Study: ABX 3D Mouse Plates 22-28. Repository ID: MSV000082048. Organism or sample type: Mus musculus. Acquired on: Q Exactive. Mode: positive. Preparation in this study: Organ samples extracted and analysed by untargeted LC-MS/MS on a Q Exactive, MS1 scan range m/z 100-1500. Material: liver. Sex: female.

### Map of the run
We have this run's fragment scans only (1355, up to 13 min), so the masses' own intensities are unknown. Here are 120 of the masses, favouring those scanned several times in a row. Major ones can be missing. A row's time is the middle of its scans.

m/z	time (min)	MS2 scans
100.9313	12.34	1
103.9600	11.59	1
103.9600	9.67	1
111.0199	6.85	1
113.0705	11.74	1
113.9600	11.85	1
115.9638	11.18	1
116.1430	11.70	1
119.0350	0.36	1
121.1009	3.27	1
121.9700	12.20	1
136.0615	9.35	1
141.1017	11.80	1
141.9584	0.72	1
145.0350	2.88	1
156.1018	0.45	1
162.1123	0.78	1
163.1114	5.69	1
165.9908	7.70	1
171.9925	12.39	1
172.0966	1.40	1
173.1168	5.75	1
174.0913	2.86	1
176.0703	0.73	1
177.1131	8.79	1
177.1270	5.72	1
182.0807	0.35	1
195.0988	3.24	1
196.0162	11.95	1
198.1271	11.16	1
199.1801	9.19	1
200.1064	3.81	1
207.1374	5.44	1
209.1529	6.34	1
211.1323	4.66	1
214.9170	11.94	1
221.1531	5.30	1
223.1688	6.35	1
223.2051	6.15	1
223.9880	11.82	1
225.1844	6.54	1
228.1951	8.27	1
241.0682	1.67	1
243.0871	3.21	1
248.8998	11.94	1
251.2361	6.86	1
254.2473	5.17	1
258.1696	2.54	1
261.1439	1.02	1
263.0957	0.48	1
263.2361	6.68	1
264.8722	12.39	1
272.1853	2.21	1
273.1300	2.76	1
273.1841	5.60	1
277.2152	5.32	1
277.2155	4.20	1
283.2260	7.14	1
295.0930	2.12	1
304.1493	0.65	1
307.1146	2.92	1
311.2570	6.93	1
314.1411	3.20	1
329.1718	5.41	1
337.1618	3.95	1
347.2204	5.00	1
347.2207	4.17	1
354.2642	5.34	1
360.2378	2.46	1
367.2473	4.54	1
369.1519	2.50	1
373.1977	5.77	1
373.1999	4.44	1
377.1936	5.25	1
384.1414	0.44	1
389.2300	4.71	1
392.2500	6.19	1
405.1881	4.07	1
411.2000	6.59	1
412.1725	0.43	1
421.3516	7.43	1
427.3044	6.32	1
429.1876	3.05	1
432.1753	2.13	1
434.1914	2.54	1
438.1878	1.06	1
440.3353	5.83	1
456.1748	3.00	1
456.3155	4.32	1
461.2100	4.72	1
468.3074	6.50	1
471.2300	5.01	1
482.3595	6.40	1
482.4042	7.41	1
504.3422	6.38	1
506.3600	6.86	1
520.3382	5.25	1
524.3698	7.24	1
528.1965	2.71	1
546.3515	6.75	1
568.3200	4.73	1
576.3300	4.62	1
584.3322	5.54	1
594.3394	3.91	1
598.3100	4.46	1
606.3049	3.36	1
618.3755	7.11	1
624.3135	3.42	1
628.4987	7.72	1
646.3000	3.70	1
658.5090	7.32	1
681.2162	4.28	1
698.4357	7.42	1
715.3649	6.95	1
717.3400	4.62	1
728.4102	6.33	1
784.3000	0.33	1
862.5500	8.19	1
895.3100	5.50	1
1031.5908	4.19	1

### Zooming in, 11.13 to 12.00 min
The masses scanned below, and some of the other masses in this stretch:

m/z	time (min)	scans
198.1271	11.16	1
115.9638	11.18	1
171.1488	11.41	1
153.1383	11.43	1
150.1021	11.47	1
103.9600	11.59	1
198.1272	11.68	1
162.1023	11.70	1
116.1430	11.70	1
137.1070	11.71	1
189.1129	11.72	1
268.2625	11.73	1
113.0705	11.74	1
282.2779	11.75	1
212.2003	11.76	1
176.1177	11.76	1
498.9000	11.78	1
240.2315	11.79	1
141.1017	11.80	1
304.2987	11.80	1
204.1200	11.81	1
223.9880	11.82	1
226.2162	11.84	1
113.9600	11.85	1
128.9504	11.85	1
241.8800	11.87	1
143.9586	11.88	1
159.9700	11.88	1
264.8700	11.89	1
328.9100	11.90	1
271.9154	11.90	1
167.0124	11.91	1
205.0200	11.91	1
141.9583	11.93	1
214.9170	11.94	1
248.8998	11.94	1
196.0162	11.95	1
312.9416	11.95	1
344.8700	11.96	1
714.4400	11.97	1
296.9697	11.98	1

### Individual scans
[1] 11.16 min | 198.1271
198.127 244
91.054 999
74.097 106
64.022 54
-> The ion is C14H16N+. Estimated probability 1.00.
Peak assignments: 198.127: C14H16N+ (precursor); 91.054: C7H7+

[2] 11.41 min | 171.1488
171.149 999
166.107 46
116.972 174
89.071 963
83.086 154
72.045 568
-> C9H19N2O+; most likely C9H18N2O as [M+H]+. No structure assigned. Estimated probability 0.93.
Structure candidates for C9H18N2O [M+H]+, most likely first: 3-Cyclohexyl-1,1-dimethylurea, CN(C)C(=O)NC1CCCCC1 0.28; 3-(cyclohexylamino)propanamide, NC(=O)CCNC1CCCCC1 0.03; something else 0.69
Peak assignments: 171.149: C9H19N2O+ (precursor); 89.071: C3H9N2O+ (C6H10 lost); 83.086: C6H11+ (C3H8N2O lost); 72.045: C3H6NO+ (C6H13N lost)

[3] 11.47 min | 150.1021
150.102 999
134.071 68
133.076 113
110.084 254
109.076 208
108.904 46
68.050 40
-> The ion is C8H12N3+. Estimated probability 1.00.
Peak assignments: 150.102: C8H12N3+ (precursor); 134.071: C7H8N3+ (CH4 lost); 133.076: C8H9N2+ (NH3 lost); 109.076: C6H9N2+ (C2H3N lost); 68.050: C4H6N+ (C4H6N2 lost)

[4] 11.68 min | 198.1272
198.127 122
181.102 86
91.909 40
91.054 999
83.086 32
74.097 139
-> The ion is C14H16N+. Estimated probability 1.00.
Peak assignments: 198.127: C14H16N+ (precursor); 91.054: C7H7+

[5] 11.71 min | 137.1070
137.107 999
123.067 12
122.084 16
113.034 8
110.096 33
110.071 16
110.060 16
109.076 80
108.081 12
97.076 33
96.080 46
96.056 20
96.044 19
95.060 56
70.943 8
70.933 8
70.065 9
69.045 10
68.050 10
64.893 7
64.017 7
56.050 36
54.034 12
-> The ion is C8H13N2+. Estimated probability 0.98.
Peak assignments: 137.107: C8H13N2+ (precursor); 122.084: C7H10N2+•; 110.096: C7H12N+ (HCN lost); 109.076: C6H9N2+ (C2H4 lost); 108.081: C7H10N+ (CH3N lost); 97.076: C5H9N2+ (C3H4 lost); 96.080: C6H10N+ (C2H3N lost); 95.060: C5H7N2+ (C3H6 lost); 70.065: C4H8N+ (C4H5N lost); 69.045: C3H5N2+ (C5H8 lost); 68.050: C4H6N+ (C4H7N lost); 56.050: C3H6N+ (C5H7N lost); 54.034: C3H4N+ (C5H9N lost)

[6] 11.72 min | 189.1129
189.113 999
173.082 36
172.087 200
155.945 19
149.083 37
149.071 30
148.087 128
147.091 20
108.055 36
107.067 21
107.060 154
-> The ion is C10H13N4+. Estimated probability 1.00.
Peak assignments: 189.113: C10H13N4+ (precursor); 173.082: C9H9N4+ (CH4 lost); 172.087: C10H10N3+ (NH3 lost); 149.083: C7H9N4+ (C3H4 lost); 148.087: C8H10N3+ (C2H3N lost); 147.091: C9H11N2+ (CH2N2 lost); 108.055: C5H6N3+ (C5H7N lost); 107.060: C6H7N2+ (C4H6N2 lost)

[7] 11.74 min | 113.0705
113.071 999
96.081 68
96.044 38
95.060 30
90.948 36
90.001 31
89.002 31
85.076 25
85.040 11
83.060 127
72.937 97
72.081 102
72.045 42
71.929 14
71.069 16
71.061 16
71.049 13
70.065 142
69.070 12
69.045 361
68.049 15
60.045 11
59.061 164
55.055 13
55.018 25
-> C5H9N2O+; most likely C5H8N2O as [M+H]+. No structure assigned. Estimated probability 0.90.
Structure candidates for C5H8N2O [M+H]+, most likely first: OCCn1ccnc1 0.18; something else 0.82
Peak assignments: 113.071: C5H9N2O+ (precursor); 96.044: C5H6NO+ (NH3 lost); 95.060: C5H7N2+ (H2O lost); 85.076: C4H9N2+ (CO lost); 83.060: C4H7N2+ (CH2O lost); 72.045: C3H6NO+ (C2H3N lost); 71.061: C3H7N2+ (C2H2O lost); 70.065: C4H8N+ (HNCO lost); 69.045: C3H5N2+ (C2H4O lost); 68.049: C4H6N+ (CH3NO lost); 59.061: C2H7N2+ (C3H2O lost); 55.018: C3H3O+ (C2H6N2 lost)

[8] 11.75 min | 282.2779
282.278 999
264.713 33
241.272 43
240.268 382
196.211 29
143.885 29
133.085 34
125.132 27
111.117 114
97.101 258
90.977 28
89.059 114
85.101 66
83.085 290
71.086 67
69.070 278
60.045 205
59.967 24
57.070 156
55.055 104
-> The ion is C18H36NO+. Estimated probability 1.00.
Structure candidates, most likely first: N-[(E)-hexadec-2-enyl]acetamide, CCCCCCCCCCCCCC=CCNC(C)=O as [M+H]+ 0.44; N-[(2S,3R)-3-hydroxyhexadecan-2-yl]acetamide, CCCCCCCCCCCCCC(O)C(C)NC(C)=O as [M+H-H2O]+ 0.08; something else 0.48
Peak assignments: 282.278: C18H36NO+ (precursor); 240.268: C16H34N+ (C2H2O lost); 125.132: C9H17+; 111.117: C8H15+; 97.101: C7H13+; 85.101: C6H13+; 83.085: C6H11+; 71.086: C5H11+; 69.070: C5H9+; 60.045: C2H6NO+; 57.070: C4H9+; 55.055: C4H7+

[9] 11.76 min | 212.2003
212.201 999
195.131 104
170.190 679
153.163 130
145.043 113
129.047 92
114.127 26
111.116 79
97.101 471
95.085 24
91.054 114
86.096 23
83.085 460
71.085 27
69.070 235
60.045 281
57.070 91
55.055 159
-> The ion is C13H26NO+. Estimated probability 1.00.
Peak assignments: 212.201: C13H26NO+ (precursor); 170.190: C11H24N+ (C2H2O lost); 153.163: C11H21+ (C2H5NO lost); 111.116: C8H15+; 97.101: C7H13+; 91.054: C7H7+; 83.085: C6H11+; 69.070: C5H9+; 60.045: C2H6NO+; 57.070: C4H9+; 55.055: C4H7+

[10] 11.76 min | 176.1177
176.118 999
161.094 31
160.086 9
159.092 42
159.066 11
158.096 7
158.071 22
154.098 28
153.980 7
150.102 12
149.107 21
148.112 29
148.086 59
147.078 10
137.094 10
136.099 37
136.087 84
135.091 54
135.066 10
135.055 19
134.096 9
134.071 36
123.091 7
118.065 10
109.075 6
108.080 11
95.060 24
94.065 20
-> The ion is C10H14N3+. Estimated probability 0.99.
Peak assignments: 176.118: C10H14N3+ (precursor); 161.094: C9H11N3+•; 160.086: C9H10N3+ (CH4 lost); 159.092: C10H11N2+ (NH3 lost); 150.102: C8H12N3+ (C2H2 lost); 149.107: C9H13N2+ (HCN lost); 148.086: C8H10N3+ (C2H4 lost); 147.078: C8H9N3+•; 136.099: C8H12N2+•; 136.087: C7H10N3+ (C3H4 lost); 135.091: C8H11N2+ (C2H3N lost); 134.096: C9H12N+ (CH2N2 lost); 134.071: C7H8N3+ (C3H6 lost); 123.091: C7H11N2+ (C3H3N lost); 118.065: C8H8N+ (C2H6N2 lost); 109.075: C6H9N2+ (C4H5N lost); 108.080: C7H10N+ (C3H4N2 lost); 95.060: C5H7N2+ (C5H7N lost); 94.065: C6H8N+ (C4H6N2 lost)

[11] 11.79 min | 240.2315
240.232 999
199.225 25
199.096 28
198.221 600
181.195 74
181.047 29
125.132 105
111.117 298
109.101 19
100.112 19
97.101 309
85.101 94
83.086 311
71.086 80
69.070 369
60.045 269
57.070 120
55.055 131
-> The ion is C15H30NO+. Estimated probability 1.00.
Peak assignments: 240.232: C15H30NO+ (precursor); 198.221: C13H28N+ (C2H2O lost); 181.195: C13H25+ (C2H5NO lost); 125.132: C9H17+; 111.117: C8H15+; 97.101: C7H13+; 85.101: C6H13+; 83.086: C6H11+; 71.086: C5H11+; 69.070: C5H9+; 60.045: C2H6NO+; 57.070: C4H9+; 55.055: C4H7+

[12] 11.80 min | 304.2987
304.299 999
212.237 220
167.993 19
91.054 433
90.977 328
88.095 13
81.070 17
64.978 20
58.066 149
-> [M]+ of C21H38N: Benzododecinium, CCCCCCCCCCCC[N+](C)(C)Cc1ccccc1, or an isomer much like it. Estimated probability 0.92.
Structure candidates for C21H38N [M]+, most likely first: Benzododecinium, CCCCCCCCCCCC[N+](C)(C)Cc1ccccc1 0.46; something else 0.54
Peak assignments: 304.299: C21H38N+ (precursor); 212.237: C14H30N+ (C7H8 lost); 91.054: C7H7+; 58.066: C3H8N+

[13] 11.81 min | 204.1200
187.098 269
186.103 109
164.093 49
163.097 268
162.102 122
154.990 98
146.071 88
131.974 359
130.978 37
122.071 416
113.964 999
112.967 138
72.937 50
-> Small ions: 122.071 C6H8N3+. Formula: undetermined. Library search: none.

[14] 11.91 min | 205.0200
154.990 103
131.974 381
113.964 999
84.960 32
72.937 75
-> Likely inorganic or metal-containing ion. Estimated probability 0.80.

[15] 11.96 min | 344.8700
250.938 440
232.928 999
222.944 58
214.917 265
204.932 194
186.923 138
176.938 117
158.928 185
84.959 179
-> Likely inorganic or metal-containing ion. Estimated probability 0.80.

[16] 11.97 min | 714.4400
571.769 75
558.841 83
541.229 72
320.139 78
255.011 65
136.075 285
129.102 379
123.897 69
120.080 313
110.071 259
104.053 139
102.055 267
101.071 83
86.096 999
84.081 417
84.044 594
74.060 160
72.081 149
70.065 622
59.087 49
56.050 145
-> Small ions: 136.075 C8H10NO+, 129.102 C6H13N2O+, 120.080 C8H10N+, 110.071 C5H8N3+, 102.055 C4H8NO2+, 101.071 C4H9N2O+, 86.096 C5H12N+, 84.081 C5H10N+, 84.044 C4H6NO+, 74.060 C3H8NO+, 72.081 C4H10N+, 70.065 C4H8N+, 56.050 C3H6N+. Commonly read as 136.075 (tyrosine immonium), 120.080 (phenylalanine immonium), 110.071 (histidine immonium), though other structures fit. Formula: undetermined. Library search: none.

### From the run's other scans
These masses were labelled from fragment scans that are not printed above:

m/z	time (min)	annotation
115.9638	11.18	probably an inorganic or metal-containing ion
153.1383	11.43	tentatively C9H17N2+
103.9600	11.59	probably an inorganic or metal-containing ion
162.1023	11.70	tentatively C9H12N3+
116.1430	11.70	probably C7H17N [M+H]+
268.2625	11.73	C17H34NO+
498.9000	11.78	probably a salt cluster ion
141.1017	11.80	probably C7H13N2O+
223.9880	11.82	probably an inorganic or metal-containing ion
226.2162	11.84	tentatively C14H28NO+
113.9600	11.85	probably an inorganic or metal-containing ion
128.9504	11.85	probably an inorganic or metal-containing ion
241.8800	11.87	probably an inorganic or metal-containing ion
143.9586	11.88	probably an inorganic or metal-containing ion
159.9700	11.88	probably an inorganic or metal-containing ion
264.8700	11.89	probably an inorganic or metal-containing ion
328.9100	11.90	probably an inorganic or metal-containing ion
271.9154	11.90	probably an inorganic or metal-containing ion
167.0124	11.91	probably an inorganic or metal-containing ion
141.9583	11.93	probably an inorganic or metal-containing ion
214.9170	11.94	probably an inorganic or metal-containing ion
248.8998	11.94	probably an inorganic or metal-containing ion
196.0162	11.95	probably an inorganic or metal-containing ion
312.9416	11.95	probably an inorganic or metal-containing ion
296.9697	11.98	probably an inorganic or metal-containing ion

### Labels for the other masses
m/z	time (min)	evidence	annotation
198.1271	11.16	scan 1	C14H16N+
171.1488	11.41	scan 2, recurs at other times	probably C9H18N2O [M+H]+ (perhaps background, or a peak's tail)
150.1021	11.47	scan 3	C8H12N3+
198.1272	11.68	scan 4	C14H16N+
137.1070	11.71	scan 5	C8H13N2+
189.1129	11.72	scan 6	C10H13N4+
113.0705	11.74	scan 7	probably C5H8N2O [M+H]+
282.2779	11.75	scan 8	C18H36NO+
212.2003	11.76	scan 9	C13H26NO+
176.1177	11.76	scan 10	C10H14N3+
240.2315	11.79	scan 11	C15H30NO+
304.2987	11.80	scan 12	Benzododecinium or an isomer, C21H38N [M]+, usually a lab contaminant
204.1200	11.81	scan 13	unassigned
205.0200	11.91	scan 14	probably an inorganic or metal-containing ion
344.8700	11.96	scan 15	probably an inorganic or metal-containing ion
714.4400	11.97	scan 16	unassigned